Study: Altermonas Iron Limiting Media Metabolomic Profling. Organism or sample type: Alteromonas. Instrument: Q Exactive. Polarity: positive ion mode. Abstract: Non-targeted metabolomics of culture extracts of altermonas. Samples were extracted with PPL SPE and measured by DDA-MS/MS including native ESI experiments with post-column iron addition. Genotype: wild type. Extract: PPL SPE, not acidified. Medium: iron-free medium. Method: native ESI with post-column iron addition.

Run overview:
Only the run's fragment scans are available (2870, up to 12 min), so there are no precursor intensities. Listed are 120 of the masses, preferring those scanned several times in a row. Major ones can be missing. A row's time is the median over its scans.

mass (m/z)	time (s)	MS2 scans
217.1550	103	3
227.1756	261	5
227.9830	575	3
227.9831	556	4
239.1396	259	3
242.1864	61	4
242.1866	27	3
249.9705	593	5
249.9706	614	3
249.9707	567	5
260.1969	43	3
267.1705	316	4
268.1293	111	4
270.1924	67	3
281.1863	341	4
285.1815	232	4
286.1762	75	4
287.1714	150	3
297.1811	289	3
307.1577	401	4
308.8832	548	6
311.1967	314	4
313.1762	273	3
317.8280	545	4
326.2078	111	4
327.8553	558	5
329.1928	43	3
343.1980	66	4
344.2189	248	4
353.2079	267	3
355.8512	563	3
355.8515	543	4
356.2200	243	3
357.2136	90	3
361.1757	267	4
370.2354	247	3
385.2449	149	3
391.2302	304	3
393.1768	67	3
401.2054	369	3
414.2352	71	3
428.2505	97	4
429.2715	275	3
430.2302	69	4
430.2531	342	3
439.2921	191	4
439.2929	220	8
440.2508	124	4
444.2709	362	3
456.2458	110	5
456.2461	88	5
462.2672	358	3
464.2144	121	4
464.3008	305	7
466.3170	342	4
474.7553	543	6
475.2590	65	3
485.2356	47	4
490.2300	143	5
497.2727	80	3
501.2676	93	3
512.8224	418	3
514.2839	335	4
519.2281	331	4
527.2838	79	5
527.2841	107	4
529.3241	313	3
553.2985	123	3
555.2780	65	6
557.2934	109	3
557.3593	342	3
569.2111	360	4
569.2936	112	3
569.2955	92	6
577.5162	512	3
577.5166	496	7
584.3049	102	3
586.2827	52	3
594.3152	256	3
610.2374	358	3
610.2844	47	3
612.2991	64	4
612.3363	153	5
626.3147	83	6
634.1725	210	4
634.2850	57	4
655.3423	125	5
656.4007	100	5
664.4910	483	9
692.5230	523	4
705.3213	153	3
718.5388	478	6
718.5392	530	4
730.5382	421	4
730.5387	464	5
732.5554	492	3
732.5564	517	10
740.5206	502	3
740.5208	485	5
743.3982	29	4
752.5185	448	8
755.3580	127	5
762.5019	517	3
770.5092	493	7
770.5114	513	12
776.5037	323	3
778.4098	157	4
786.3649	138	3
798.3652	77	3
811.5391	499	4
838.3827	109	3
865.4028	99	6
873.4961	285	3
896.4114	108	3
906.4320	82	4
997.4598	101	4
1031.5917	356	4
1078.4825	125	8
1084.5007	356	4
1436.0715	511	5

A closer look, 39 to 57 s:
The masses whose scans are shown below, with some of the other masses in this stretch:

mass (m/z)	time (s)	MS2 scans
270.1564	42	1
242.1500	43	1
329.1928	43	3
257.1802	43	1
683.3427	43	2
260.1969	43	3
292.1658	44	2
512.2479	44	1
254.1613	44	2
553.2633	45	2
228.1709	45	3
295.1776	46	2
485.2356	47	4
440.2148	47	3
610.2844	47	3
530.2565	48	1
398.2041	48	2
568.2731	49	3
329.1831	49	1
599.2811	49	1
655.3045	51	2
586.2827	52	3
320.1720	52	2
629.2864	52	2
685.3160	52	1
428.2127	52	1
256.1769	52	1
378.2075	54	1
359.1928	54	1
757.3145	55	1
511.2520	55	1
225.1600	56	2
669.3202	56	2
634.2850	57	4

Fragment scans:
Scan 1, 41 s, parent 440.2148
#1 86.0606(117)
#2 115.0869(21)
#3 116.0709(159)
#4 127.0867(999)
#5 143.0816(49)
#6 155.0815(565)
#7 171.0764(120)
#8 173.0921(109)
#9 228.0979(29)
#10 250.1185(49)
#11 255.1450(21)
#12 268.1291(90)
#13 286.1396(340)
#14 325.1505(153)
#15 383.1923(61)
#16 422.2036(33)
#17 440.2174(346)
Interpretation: [M+H]+ of C19H29N5O7; probably NCC(=O)N1CCCC1C(=O)N1CC(O)CC1C(=O)NCC(=O)N1CCCC1C(=O)O or a near isomer.
Peak assignments:
- 86.0606 C4H8NO+
- 116.0709 C5H10NO2+
- 127.0867 C6H11N2O+
- 143.0816 C6H11N2O2+
- 155.0815 C7H11N2O2+
- 171.0764 C7H11N2O3+
- 173.0921 C7H13N2O3+
- 250.1185 C12H16N3O3+ (C7H14N2O4 lost)
- 268.1291 C12H18N3O4+ (C7H12N2O3 lost)
- 286.1396 C12H20N3O5+ (C7H10N2O2 lost)
- 325.1505 C14H21N4O5+ (C5H9NO2 lost)
- 383.1923 C17H27N4O6+ (C2H3NO lost)
- 440.2174 precursor

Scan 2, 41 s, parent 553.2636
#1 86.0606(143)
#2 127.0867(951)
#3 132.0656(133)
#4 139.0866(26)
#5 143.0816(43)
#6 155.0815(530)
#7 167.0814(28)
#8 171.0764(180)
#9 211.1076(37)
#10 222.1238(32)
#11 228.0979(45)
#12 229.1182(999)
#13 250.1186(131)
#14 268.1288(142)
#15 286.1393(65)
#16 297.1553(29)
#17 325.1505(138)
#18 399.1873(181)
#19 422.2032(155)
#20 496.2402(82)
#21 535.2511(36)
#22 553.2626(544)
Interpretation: [M+H]+ of C24H36N6O9; a weak lead is NCC(=O)N1CCCC1C(=O)N1CC(O)CC1C(=O)NCC(=O)N1CCCC1C(=O)N1CC(O)CC1C(=O)O or something close to it. Likely class: Carboxylic acids and derivatives.
Peak assignments:
- 86.0606 C4H8NO+
- 127.0867 C6H11N2O+
- 132.0656 C5H10NO3+
- 143.0816 C6H11N2O2+
- 155.0815 C7H11N2O2+
- 171.0764 C7H11N2O3+
- 228.0979 C9H14N3O4+
- 229.1182 C10H17N2O4+
- 250.1186 C12H16N3O3+
- 268.1288 C12H18N3O4+
- 286.1393 C12H20N3O5+
- 399.1873 C17H27N4O7+ (C7H10N2O2 lost)
- 422.2032 C19H28N5O6+ (C5H9NO3 lost)
- 496.2402 C22H34N5O8+ (C2H3NO lost)
- 553.2626 precursor

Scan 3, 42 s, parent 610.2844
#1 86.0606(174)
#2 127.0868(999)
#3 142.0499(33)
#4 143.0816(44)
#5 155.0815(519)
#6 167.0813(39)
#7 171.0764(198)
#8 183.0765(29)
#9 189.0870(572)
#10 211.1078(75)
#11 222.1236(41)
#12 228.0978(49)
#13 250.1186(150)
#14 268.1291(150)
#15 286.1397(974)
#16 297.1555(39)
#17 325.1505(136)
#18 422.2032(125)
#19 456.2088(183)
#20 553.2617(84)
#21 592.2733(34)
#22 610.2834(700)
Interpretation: [M+H]+ of C26H39N7O10; a weak lead is NCC(=O)N1CCCC1C(=O)N1CC(O)CC1C(=O)NCC(=O)N1CCCC1C(=O)N1CC(O)CC1C(=O)NCC(=O)O or something close to it.
Peak assignments:
- 86.0606 C4H8NO+
- 127.0868 C6H11N2O+
- 143.0816 C6H11N2O2+
- 155.0815 C7H11N2O2+
- 171.0764 C7H11N2O3+
- 189.0870 C7H13N2O4+
- 211.1078 C10H15N2O3+
- 222.1236 C11H16N3O2+
- 228.0978 C9H14N3O4+
- 250.1186 C12H16N3O3+
- 268.1291 C12H18N3O4+
- 286.1397 C12H20N3O5+
- 456.2088 C19H30N5O8+ (C7H10N2O2 lost)
- 553.2617 C24H37N6O9+ (C2H3NO lost)
- 610.2834 precursor

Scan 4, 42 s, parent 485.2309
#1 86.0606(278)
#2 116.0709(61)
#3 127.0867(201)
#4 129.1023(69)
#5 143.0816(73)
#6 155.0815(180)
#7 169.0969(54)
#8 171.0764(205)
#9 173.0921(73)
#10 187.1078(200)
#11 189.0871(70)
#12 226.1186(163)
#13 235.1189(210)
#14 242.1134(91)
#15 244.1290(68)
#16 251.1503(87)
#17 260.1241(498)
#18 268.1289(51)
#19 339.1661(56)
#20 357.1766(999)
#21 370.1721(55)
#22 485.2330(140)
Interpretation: Small ions: 173.0921 C7H13N2O3+, 171.0764 C7H11N2O3+, 155.0815 C7H11N2O2+, 143.0816 C6H11N2O2+, 129.1023 C6H13N2O+, 127.0867 C6H11N2O+, 116.0709 C5H10NO2+, 86.0606 C4H8NO+. Formula: undetermined. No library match.

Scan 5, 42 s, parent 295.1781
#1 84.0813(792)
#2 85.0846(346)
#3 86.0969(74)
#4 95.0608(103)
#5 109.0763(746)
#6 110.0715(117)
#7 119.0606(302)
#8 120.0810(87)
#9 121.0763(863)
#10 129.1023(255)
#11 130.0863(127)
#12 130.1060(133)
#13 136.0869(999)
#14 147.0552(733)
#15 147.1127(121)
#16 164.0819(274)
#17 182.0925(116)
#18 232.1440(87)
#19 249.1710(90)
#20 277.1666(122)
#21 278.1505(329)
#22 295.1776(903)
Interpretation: Tentative composition C14H23N4O3+. A better scan would help confirm this.
Peak assignments:
- 84.0813 C5H10N+
- 86.0969 C5H12N+
- 95.0608 C5H7N2+
- 109.0763 C6H9N2+ (C8H14N2O3 lost)
- 110.0715 C5H8N3+ (C9H15NO3 lost)
- 119.0606 C7H7N2+ (C7H16N2O3 lost)
- 120.0810 C8H10N+ (C6H13N3O3 lost)
- 121.0763 C7H9N2+ (C7H14N2O3 lost)
- 129.1023 C6H13N2O+ (C8H10N2O2 lost)
- 130.0863 C6H12NO2+ (C8H11N3O lost)
- 136.0869 C7H10N3+ (C7H13NO3 lost)
- 147.0552 C8H7N2O+ (C6H16N2O2 lost)
- 147.1127 C6H15N2O2+ (C8H8N2O lost)
- 164.0819 C8H10N3O+ (C6H13NO2 lost)
- 182.0925 C8H12N3O2+ (C6H11NO lost)
- 232.1440 C13H18N3O+ (CH5NO2 lost)
- 249.1710 C13H21N4O+ (CH2O2 lost)
- 277.1666 C14H21N4O2+ (H2O lost)
- 278.1505 C14H20N3O3+ (NH3 lost)
- 295.1776 precursor

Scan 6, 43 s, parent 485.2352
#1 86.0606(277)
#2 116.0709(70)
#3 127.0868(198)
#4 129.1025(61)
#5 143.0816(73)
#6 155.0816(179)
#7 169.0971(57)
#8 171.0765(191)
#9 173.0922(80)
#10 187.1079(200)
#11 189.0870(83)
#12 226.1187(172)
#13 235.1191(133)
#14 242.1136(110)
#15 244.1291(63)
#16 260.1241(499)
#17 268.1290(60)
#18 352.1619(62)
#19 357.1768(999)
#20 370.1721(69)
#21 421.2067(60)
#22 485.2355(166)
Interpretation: Ion C20H33N6O8+, likely [M+H]+ of C20H32N6O8; structure open. Likely class: Polypeptides.
Peak assignments:
- 86.0606 C4H8NO+
- 116.0709 C5H10NO2+
- 127.0868 C6H11N2O+
- 129.1025 C6H13N2O+
- 143.0816 C6H11N2O2+
- 155.0816 C7H11N2O2+
- 169.0971 C8H13N2O2+
- 171.0765 C7H11N2O3+
- 173.0922 C7H13N2O3+
- 187.1079 C8H15N2O3+
- 189.0870 C7H13N2O4+
- 226.1187 C10H16N3O3+
- 235.1191 C11H15N4O2+
- 242.1136 C10H16N3O4+
- 244.1291 C10H18N3O4+
- 260.1241 C10H18N3O5+
- 268.1290 C12H18N3O4+
- 352.1619 C15H22N5O5+ (C5H11NO3 lost)
- 357.1768 C15H25N4O6+ (C5H8N2O2 lost)
- 370.1721 C15H24N5O6+ (C5H9NO2 lost)
- 485.2355 precursor

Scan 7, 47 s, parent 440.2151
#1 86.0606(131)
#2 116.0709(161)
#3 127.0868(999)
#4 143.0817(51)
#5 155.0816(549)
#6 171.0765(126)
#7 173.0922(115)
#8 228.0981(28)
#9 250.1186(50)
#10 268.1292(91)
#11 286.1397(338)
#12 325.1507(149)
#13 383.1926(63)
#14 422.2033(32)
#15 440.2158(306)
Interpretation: [M+H]+ of C19H29N5O7; probably NCC(=O)N1CCCC1C(=O)N1CC(O)CC1C(=O)NCC(=O)N1CCCC1C(=O)O or a near isomer.
Peak assignments:
- 86.0606 C4H8NO+
- 116.0709 C5H10NO2+
- 127.0868 C6H11N2O+
- 143.0817 C6H11N2O2+
- 155.0816 C7H11N2O2+
- 171.0765 C7H11N2O3+
- 173.0922 C7H13N2O3+
- 250.1186 C12H16N3O3+ (C7H14N2O4 lost)
- 268.1292 C12H18N3O4+ (C7H12N2O3 lost)
- 286.1397 C12H20N3O5+ (C7H10N2O2 lost)
- 325.1507 C14H21N4O5+ (C5H9NO2 lost)
- 383.1926 C17H27N4O6+ (C2H3NO lost)
- 440.2158 precursor

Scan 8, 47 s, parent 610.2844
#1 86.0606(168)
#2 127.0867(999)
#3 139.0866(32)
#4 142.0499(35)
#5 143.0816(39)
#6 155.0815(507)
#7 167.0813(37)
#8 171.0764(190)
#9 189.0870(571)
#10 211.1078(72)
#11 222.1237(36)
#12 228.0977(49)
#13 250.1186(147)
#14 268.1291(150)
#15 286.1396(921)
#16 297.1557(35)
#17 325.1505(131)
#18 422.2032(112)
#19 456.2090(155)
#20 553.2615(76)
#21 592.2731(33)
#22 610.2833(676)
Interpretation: [M+H]+ of C26H39N7O10; a weak lead is NCC(=O)N1CCCC1C(=O)N1CC(O)CC1C(=O)NCC(=O)N1CCCC1C(=O)N1CC(O)CC1C(=O)NCC(=O)O or something close to it.
Peak assignments:
- 86.0606 C4H8NO+
- 127.0867 C6H11N2O+
- 155.0815 C7H11N2O2+
- 171.0764 C7H11N2O3+
- 189.0870 C7H13N2O4+
- 211.1078 C10H15N2O3+
- 228.0977 C9H14N3O4+
- 250.1186 C12H16N3O3+
- 268.1291 C12H18N3O4+
- 286.1396 C12H20N3O5+
- 456.2090 C19H30N5O8+ (C7H10N2O2 lost)
- 553.2615 C24H37N6O9+ (C2H3NO lost)
- 610.2833 precursor

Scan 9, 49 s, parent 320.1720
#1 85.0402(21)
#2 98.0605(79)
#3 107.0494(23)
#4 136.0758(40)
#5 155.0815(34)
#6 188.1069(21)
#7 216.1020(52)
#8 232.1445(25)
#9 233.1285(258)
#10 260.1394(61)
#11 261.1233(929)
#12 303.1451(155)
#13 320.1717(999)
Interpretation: [M+H]+ of C15H21N5O3; probably N=C(N)NCCCC1NC(=O)C(Cc2ccc(O)cc2)NC1=O or a near isomer. Likely class: Carboxylic acids and derivatives.
Peak assignments:
- 98.0605 C5H8NO+
- 136.0758 C8H10NO+ (C7H12N4O2 lost)
- 216.1020 C13H14NO2+ (C2H8N4O lost)
- 233.1285 C13H17N2O2+ (C2H5N3O lost)
- 260.1394 C14H18N3O2+ (CH4N2O lost)
- 261.1233 C14H17N2O3+ (CH5N3 lost)
- 303.1451 C15H19N4O3+ (NH3 lost)
- 320.1717 precursor

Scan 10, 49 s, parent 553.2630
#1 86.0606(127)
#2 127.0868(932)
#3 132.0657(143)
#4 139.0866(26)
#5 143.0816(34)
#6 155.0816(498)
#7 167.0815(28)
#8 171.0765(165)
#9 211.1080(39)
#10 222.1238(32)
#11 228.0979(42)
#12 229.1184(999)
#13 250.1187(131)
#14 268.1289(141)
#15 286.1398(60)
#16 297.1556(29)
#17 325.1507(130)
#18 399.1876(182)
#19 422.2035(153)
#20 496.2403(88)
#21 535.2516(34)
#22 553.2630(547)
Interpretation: [M+H]+ of C24H36N6O9; a weak lead is NCC(=O)N1CCCC1C(=O)N1CC(O)CC1C(=O)NCC(=O)N1CCCC1C(=O)N1CC(O)CC1C(=O)O or something close to it. Likely class: Carboxylic acids and derivatives.
Peak assignments:
- 86.0606 C4H8NO+
- 127.0868 C6H11N2O+
- 132.0657 C5H10NO3+
- 155.0816 C7H11N2O2+
- 171.0765 C7H11N2O3+
- 228.0979 C9H14N3O4+
- 229.1184 C10H17N2O4+
- 250.1187 C12H16N3O3+
- 268.1289 C12H18N3O4+
- 286.1398 C12H20N3O5+
- 399.1876 C17H27N4O7+ (C7H10N2O2 lost)
- 422.2035 C19H28N5O6+ (C5H9NO3 lost)
- 496.2403 C22H34N5O8+ (C2H3NO lost)
- 553.2630 precursor

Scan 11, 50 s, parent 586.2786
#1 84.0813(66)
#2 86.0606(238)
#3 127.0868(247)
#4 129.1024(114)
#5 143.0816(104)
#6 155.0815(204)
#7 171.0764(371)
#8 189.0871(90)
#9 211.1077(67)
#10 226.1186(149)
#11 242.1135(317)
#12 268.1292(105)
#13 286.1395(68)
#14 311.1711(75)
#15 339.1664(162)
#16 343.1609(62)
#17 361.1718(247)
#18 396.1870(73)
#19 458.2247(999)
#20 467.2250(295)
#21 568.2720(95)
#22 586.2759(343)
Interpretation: Small ions: 171.0764 C7H11N2O3+, 155.0815 C7H11N2O2+, 143.0816 C6H11N2O2+, 129.1024 C6H13N2O+, 127.0868 C6H11N2O+, 86.0606 C4H8NO+, 84.0813 C5H10N+. Formula: undetermined. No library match.

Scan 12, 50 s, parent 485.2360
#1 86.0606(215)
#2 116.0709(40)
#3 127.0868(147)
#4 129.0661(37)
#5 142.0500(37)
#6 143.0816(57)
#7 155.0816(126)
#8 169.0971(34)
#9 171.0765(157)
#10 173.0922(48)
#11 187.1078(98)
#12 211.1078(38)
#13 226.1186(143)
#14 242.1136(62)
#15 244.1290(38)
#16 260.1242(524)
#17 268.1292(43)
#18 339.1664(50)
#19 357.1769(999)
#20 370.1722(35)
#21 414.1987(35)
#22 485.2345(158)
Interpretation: Ion C20H33N6O8+, likely [M+H]+ of C20H32N6O8; structure open.
Peak assignments:
- 86.0606 C4H8NO+
- 116.0709 C5H10NO2+
- 127.0868 C6H11N2O+
- 143.0816 C6H11N2O2+
- 155.0816 C7H11N2O2+
- 171.0765 C7H11N2O3+
- 173.0922 C7H13N2O3+
- 187.1078 C8H15N2O3+
- 226.1186 C10H16N3O3+
- 242.1136 C10H16N3O4+
- 260.1242 C10H18N3O5+
- 268.1292 C12H18N3O4+
- 339.1664 C15H23N4O5+ (C5H10N2O3 lost)
- 357.1769 C15H25N4O6+ (C5H8N2O2 lost)
- 485.2345 precursor

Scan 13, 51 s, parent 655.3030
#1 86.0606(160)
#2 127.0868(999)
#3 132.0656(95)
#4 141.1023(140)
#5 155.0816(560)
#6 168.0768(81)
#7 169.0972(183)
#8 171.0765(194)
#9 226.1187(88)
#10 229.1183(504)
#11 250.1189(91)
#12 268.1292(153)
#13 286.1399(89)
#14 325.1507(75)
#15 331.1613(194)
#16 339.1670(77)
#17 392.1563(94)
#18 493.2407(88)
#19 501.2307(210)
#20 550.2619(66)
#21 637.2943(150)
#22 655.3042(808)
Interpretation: Ion C27H43N8O11+, likely [M+H]+ of C27H42N8O11; structure open.
Peak assignments:
- 86.0606 C4H8NO+
- 127.0868 C6H11N2O+
- 132.0656 C5H10NO3+
- 141.1023 C7H13N2O+
- 155.0816 C7H11N2O2+
- 168.0768 C7H10N3O2+
- 169.0972 C8H13N2O2+
- 171.0765 C7H11N2O3+
- 226.1187 C10H16N3O3+
- 229.1183 C10H17N2O4+
- 250.1189 C12H16N3O3+
- 268.1292 C12H18N3O4+
- 286.1399 C12H20N3O5+
- 501.2307 C20H33N6O9+ (C7H10N2O2 lost)
- 550.2619 C24H36N7O8+ (C3H7NO3 lost)
- 637.2943 C27H41N8O10+ (H2O lost)
- 655.3042 precursor

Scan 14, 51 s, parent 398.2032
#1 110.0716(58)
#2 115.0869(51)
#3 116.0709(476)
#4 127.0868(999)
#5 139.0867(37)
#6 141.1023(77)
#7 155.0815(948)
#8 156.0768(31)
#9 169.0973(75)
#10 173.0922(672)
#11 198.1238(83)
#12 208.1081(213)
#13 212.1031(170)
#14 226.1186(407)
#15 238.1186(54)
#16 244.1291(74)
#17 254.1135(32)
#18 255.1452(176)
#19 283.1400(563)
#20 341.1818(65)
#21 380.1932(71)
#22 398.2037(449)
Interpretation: [M+H]+ of C17H27N5O6; probably CC(NC(=O)C1CCCN1C(=O)CN)C(=O)NCC(=O)N1CCCC1C(=O)O or a near isomer. Likely class: Polypeptides.
Peak assignments:
- 110.0716 C5H8N3+
- 115.0869 C5H11N2O+
- 116.0709 C5H10NO2+
- 127.0868 C6H11N2O+
- 141.1023 C7H13N2O+
- 155.0815 C7H11N2O2+
- 169.0973 C8H13N2O2+
- 173.0922 C7H13N2O3+
- 198.1238 C9H16N3O2+
- 208.1081 C10H14N3O2+ (C7H14N2O4 lost)
- 212.1031 C9H14N3O3+ (C8H14N2O3 lost)
- 226.1186 C10H16N3O3+ (C7H12N2O3 lost)
- 238.1186 C11H16N3O3+ (C6H12N2O3 lost)
- 244.1291 C10H18N3O4+ (C7H10N2O2 lost)
- 255.1452 C11H19N4O3+ (C6H9NO3 lost)
- 283.1400 C12H19N4O4+ (C5H9NO2 lost)
- 341.1818 C15H25N4O5+ (C2H3NO lost)
- 380.1932 C17H26N5O5+ (H2O lost)
- 398.2037 precursor

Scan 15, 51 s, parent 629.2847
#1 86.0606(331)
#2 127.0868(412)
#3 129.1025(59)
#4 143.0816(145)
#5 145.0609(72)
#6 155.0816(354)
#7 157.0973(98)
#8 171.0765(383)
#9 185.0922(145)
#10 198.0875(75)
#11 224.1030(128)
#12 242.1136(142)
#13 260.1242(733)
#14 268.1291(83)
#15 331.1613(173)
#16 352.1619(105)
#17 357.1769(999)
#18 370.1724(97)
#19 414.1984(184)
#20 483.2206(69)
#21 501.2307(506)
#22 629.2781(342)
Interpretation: Small ions: 171.0765 C7H11N2O3+, 157.0973 C7H13N2O2+, 155.0816 C7H11N2O2+, 145.0609 C5H9N2O3+, 143.0816 C6H11N2O2+, 129.1025 C6H13N2O+, 127.0868 C6H11N2O+, 86.0606 C4H8NO+. Formula: undetermined. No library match.

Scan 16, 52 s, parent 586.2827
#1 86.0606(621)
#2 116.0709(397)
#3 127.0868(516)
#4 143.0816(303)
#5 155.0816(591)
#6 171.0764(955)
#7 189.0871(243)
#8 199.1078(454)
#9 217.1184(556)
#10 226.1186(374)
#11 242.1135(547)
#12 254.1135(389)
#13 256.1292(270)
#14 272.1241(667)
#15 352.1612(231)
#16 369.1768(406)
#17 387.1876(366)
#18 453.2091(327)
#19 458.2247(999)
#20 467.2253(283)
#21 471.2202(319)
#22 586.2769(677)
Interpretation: Small ions: 171.0764 C7H11N2O3+, 155.0816 C7H11N2O2+, 143.0816 C6H11N2O2+, 127.0868 C6H11N2O+, 116.0709 C5H10NO2+, 86.0606 C4H8NO+. Candidate ion formulas, none certain: C23H44N3O14+ 0.10. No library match.

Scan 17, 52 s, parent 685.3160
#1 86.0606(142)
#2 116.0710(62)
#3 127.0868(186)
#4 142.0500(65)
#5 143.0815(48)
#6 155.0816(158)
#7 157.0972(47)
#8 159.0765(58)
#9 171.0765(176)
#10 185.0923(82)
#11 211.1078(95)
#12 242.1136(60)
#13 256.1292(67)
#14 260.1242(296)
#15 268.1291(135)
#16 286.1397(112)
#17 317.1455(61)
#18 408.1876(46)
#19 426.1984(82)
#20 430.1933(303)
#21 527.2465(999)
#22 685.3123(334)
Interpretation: Tentative composition C28H45N8O12+.
Peak assignments:
- 86.0606 C4H8NO+
- 116.0710 C5H10NO2+
- 127.0868 C6H11N2O+
- 142.0500 C6H8NO3+
- 143.0815 C6H11N2O2+
- 155.0816 C7H11N2O2+
- 157.0972 C7H13N2O2+
- 159.0765 C6H11N2O3+
- 171.0765 C7H11N2O3+
- 185.0923 C8H13N2O3+
- 211.1078 C10H15N2O3+
- 242.1136 C10H16N3O4+
- 256.1292 C11H18N3O4+
- 260.1242 C10H18N3O5+
- 268.1291 C12H18N3O4+
- 286.1397 C12H20N3O5+
- 527.2465 C22H35N6O9+ (C6H10N2O3 lost)
- 685.3123 precursor

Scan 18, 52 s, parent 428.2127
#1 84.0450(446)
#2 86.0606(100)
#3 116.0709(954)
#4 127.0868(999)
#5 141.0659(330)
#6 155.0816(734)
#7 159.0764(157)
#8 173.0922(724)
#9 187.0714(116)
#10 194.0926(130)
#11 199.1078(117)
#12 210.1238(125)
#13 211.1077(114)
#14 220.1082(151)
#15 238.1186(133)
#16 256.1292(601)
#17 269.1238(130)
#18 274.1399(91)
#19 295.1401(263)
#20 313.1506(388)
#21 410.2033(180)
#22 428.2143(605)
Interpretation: Ion C18H30N5O7+, likely [M+H]+ of C18H29N5O7; structure open.
Chance of each structure for C18H29N5O7 [M+H]+:
- CC(O)C(NC(=O)C1CCCN1C(=O)CN)C(=O)NCC(=O)N1CCCC1C(=O)O (in silico), p=18%
- none of these, p=82%
Peak assignments:
- 84.0450 C4H6NO+
- 86.0606 C4H8NO+
- 116.0709 C5H10NO2+
- 127.0868 C6H11N2O+
- 141.0659 C6H9N2O2+
- 155.0816 C7H11N2O2+
- 159.0764 C6H11N2O3+
- 173.0922 C7H13N2O3+
- 187.0714 C7H11N2O4+
- 194.0926 C9H12N3O2+
- 199.1078 C9H15N2O3+
- 210.1238 C10H16N3O2+
- 211.1077 C10H15N2O3+
- 220.1082 C11H14N3O2+
- 238.1186 C11H16N3O3+ (C7H14N2O4 lost)
- 256.1292 C11H18N3O4+ (C7H12N2O3 lost)
- 269.1238 C11H17N4O4+ (C7H13NO3 lost)
- 274.1399 C11H20N3O5+ (C7H10N2O2 lost)
- 295.1401 C13H19N4O4+ (C5H11NO3 lost)
- 313.1506 C13H21N4O5+ (C5H9NO2 lost)
- 410.2033 C18H28N5O6+ (H2O lost)
- 428.2143 precursor

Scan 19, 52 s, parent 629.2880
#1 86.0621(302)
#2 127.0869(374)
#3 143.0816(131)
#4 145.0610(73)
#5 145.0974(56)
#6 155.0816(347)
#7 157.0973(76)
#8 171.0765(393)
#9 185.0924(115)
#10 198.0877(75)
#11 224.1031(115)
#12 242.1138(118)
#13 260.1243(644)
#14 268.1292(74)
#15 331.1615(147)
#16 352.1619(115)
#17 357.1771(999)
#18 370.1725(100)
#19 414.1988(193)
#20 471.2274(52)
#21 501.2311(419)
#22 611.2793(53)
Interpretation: Small ions: 171.0765 C7H11N2O3+, 157.0973 C7H13N2O2+, 155.0816 C7H11N2O2+, 145.0974 C6H13N2O2+, 145.0610 C5H9N2O3+, 143.0816 C6H11N2O2+, 127.0869 C6H11N2O+. Candidate ion formulas, none certain: C24H45N4O15+ 0.50. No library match.

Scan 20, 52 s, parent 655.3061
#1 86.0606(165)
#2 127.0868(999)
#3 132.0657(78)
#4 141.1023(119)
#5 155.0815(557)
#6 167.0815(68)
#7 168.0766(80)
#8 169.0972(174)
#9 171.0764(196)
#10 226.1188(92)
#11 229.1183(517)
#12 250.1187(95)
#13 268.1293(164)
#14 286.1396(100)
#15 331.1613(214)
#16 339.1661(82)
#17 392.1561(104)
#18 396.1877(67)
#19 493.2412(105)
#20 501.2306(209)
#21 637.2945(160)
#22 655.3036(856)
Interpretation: Ion C27H43N8O11+, likely [M+H]+ of C27H42N8O11; structure open.
Peak assignments:
- 86.0606 C4H8NO+
- 127.0868 C6H11N2O+
- 132.0657 C5H10NO3+
- 141.1023 C7H13N2O+
- 155.0815 C7H11N2O2+
- 167.0815 C8H11N2O2+
- 168.0766 C7H10N3O2+
- 169.0972 C8H13N2O2+
- 171.0764 C7H11N2O3+
- 226.1188 C10H16N3O3+
- 229.1183 C10H17N2O4+
- 250.1187 C12H16N3O3+
- 268.1293 C12H18N3O4+
- 286.1396 C12H20N3O5+
- 501.2306 C20H33N6O9+ (C7H10N2O2 lost)
- 637.2945 C27H41N8O10+ (H2O lost)
- 655.3036 precursor

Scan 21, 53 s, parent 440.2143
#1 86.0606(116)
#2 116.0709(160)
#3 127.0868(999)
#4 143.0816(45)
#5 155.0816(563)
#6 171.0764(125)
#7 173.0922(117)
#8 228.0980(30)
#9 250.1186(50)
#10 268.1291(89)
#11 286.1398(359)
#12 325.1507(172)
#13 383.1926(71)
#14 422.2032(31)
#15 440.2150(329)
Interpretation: [M+H]+ of C19H29N5O7; probably NCC(=O)N1CCCC1C(=O)N1CC(O)CC1C(=O)NCC(=O)N1CCCC1C(=O)O or a near isomer.
Peak assignments:
- 86.0606 C4H8NO+
- 116.0709 C5H10NO2+
- 127.0868 C6H11N2O+
- 143.0816 C6H11N2O2+
- 155.0816 C7H11N2O2+
- 171.0764 C7H11N2O3+
- 173.0922 C7H13N2O3+
- 250.1186 C12H16N3O3+ (C7H14N2O4 lost)
- 268.1291 C12H18N3O4+ (C7H12N2O3 lost)
- 286.1398 C12H20N3O5+ (C7H10N2O2 lost)
- 325.1507 C14H21N4O5+ (C5H9NO2 lost)
- 383.1926 C17H27N4O6+ (C2H3NO lost)
- 440.2150 precursor

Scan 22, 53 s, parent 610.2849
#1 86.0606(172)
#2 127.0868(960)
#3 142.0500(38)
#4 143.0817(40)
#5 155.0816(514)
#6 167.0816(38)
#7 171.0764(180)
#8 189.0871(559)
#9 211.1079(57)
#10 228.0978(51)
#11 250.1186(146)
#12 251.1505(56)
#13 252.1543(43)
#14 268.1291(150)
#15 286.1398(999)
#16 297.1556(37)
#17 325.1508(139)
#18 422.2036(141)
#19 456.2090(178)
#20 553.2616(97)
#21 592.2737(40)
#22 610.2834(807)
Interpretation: [M+H]+ of C26H39N7O10; a weak lead is NCC(=O)N1CCCC1C(=O)N1CC(O)CC1C(=O)NCC(=O)N1CCCC1C(=O)N1CC(O)CC1C(=O)NCC(=O)O or something close to it.
Peak assignments:
- 86.0606 C4H8NO+
- 127.0868 C6H11N2O+
- 155.0816 C7H11N2O2+
- 171.0764 C7H11N2O3+
- 189.0871 C7H13N2O4+
- 211.1079 C10H15N2O3+
- 228.0978 C9H14N3O4+
- 250.1186 C12H16N3O3+
- 251.1505 C12H19N4O2+
- 268.1291 C12H18N3O4+
- 286.1398 C12H20N3O5+
- 456.2090 C19H30N5O8+ (C7H10N2O2 lost)
- 553.2616 C24H37N6O9+ (C2H3NO lost)
- 592.2737 C26H38N7O9+ (H2O lost)
- 610.2834 precursor

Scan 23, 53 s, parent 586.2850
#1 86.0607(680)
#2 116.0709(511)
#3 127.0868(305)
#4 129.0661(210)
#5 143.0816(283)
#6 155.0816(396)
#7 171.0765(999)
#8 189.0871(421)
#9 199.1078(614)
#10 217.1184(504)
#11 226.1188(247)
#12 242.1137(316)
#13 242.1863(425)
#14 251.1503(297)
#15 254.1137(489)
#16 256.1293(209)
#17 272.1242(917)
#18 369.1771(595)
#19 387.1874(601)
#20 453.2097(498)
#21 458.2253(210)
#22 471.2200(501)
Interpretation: Ion C24H40N7O10+, likely [M+H]+ of C24H39N7O10; structure open.
Peak assignments:
- 86.0607 C4H8NO+
- 116.0709 C5H10NO2+
- 127.0868 C6H11N2O+
- 129.0661 C5H9N2O2+
- 143.0816 C6H11N2O2+
- 155.0816 C7H11N2O2+
- 171.0765 C7H11N2O3+
- 189.0871 C7H13N2O4+
- 199.1078 C9H15N2O3+
- 217.1184 C9H17N2O4+
- 226.1188 C10H16N3O3+
- 242.1137 C10H16N3O4+
- 242.1863 C12H24N3O2+
- 251.1503 C12H19N4O2+
- 254.1137 C11H16N3O4+
- 256.1293 C11H18N3O4+
- 272.1242 C11H18N3O5+
- 387.1874 C16H27N4O7+ (C8H13N3O3 lost)
- 453.2097 C19H29N6O7+ (C5H11NO3 lost)
- 458.2253 C19H32N5O8+ (C5H8N2O2 lost)
- 471.2200 C19H31N6O8+ (C5H9NO2 lost)

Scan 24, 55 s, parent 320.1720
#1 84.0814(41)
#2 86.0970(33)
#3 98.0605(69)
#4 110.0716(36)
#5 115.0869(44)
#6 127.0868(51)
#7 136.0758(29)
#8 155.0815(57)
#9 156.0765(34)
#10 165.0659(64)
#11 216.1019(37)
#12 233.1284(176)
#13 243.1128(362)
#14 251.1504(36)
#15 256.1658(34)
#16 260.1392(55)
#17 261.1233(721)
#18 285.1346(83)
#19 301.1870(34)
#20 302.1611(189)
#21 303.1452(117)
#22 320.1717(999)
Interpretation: [M+H]+ of C15H21N5O3; a weak lead is N=C(N)NCCCC1NC(=O)C(Cc2ccc(O)cc2)NC1=O or something close to it. A better scan would help confirm this.
Peak assignments:
- 84.0814 C5H10N+
- 86.0970 C5H12N+
- 98.0605 C5H8NO+
- 110.0716 C5H8N3+
- 115.0869 C5H11N2O+
- 127.0868 C6H11N2O+ (C9H11N3O2 lost)
- 136.0758 C8H10NO+ (C7H12N4O2 lost)
- 155.0815 C7H11N2O2+ (C8H11N3O lost)
- 156.0765 C6H10N3O2+ (C9H12N2O lost)
- 165.0659 C8H9N2O2+ (C7H13N3O lost)
- 216.1019 C13H14NO2+ (C2H8N4O lost)
- 233.1284 C13H17N2O2+ (C2H5N3O lost)
- 243.1128 C14H15N2O2+ (CH7N3O lost)
- 251.1504 C12H19N4O2+ (C3H3NO lost)
- 260.1392 C14H18N3O2+ (CH4N2O lost)
- 261.1233 C14H17N2O3+ (CH5N3 lost)
- 285.1346 C15H17N4O2+ (H2O + NH3 lost)
- 302.1611 C15H20N5O2+ (H2O lost)
- 303.1452 C15H19N4O3+ (NH3 lost)
- 320.1717 precursor

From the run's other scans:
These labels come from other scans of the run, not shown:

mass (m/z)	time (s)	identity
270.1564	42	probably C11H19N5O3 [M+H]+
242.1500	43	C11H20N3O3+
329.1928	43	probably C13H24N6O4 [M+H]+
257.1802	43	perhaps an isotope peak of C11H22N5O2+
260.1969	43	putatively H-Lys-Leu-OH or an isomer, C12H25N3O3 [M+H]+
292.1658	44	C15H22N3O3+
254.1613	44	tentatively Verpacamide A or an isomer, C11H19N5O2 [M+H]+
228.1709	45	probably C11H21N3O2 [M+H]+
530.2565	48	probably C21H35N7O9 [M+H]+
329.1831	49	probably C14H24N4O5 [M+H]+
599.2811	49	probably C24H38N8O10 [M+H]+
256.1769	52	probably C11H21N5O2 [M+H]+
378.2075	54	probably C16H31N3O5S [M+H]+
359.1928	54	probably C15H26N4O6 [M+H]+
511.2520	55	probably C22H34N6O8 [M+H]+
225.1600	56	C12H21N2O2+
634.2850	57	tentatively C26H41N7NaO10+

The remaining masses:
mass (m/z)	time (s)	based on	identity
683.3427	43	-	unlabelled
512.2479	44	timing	probably [M+H-H2O]+ of the molecule that gives 530.2565 (C21H35N7O9)
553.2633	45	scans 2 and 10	tentatively NCC(=O)N1CCCC1C(=O)N1CC(O)CC1C(=O)NCC(=O)N1CCCC1C(=O)N1CC(O)CC1C(=O)O or an isomer, C24H36N6O9 [M+H]+
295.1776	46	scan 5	tentatively C14H23N4O3+
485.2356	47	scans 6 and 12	probably C20H32N6O8 [M+H]+
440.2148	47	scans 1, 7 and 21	likely NCC(=O)N1CCCC1C(=O)N1CC(O)CC1C(=O)NCC(=O)N1CCCC1C(=O)O or an isomer, C19H29N5O7 [M+H]+
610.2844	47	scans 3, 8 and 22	tentatively NCC(=O)N1CCCC1C(=O)N1CC(O)CC1C(=O)NCC(=O)N1CCCC1C(=O)N1CC(O)CC1C(=O)NCC(=O)O or an isomer, C26H39N7O10 [M+H]+
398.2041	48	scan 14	likely CC(NC(=O)C1CCCN1C(=O)CN)C(=O)NCC(=O)N1CCCC1C(=O)O or an isomer, C17H27N5O6 [M+H]+
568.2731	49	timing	probably [M+H-H2O]+ of the molecule that gives 586.2827 (C24H39N7O10)
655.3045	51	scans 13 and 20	probably C27H42N8O11 [M+H]+
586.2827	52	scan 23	probably C24H39N7O10 [M+H]+
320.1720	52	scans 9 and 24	likely N=C(N)NCCCC1NC(=O)C(Cc2ccc(O)cc2)NC1=O or an isomer, C15H21N5O3 [M+H]+
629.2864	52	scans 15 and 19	unlabelled
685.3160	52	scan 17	tentatively C28H45N8O12+
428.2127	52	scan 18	probably C18H29N5O7 [M+H]+
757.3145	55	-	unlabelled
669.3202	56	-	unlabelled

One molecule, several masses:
- At 48 s, 2 masses probably come from one molecule, C21H35N7O9: 530.2565 [M+H]+ and 512.2479 [M+H-H2O]+.
- At 52 s, 2 masses probably come from one molecule, C24H39N7O10: 586.2827 [M+H]+ and 568.2731 [M+H-H2O]+.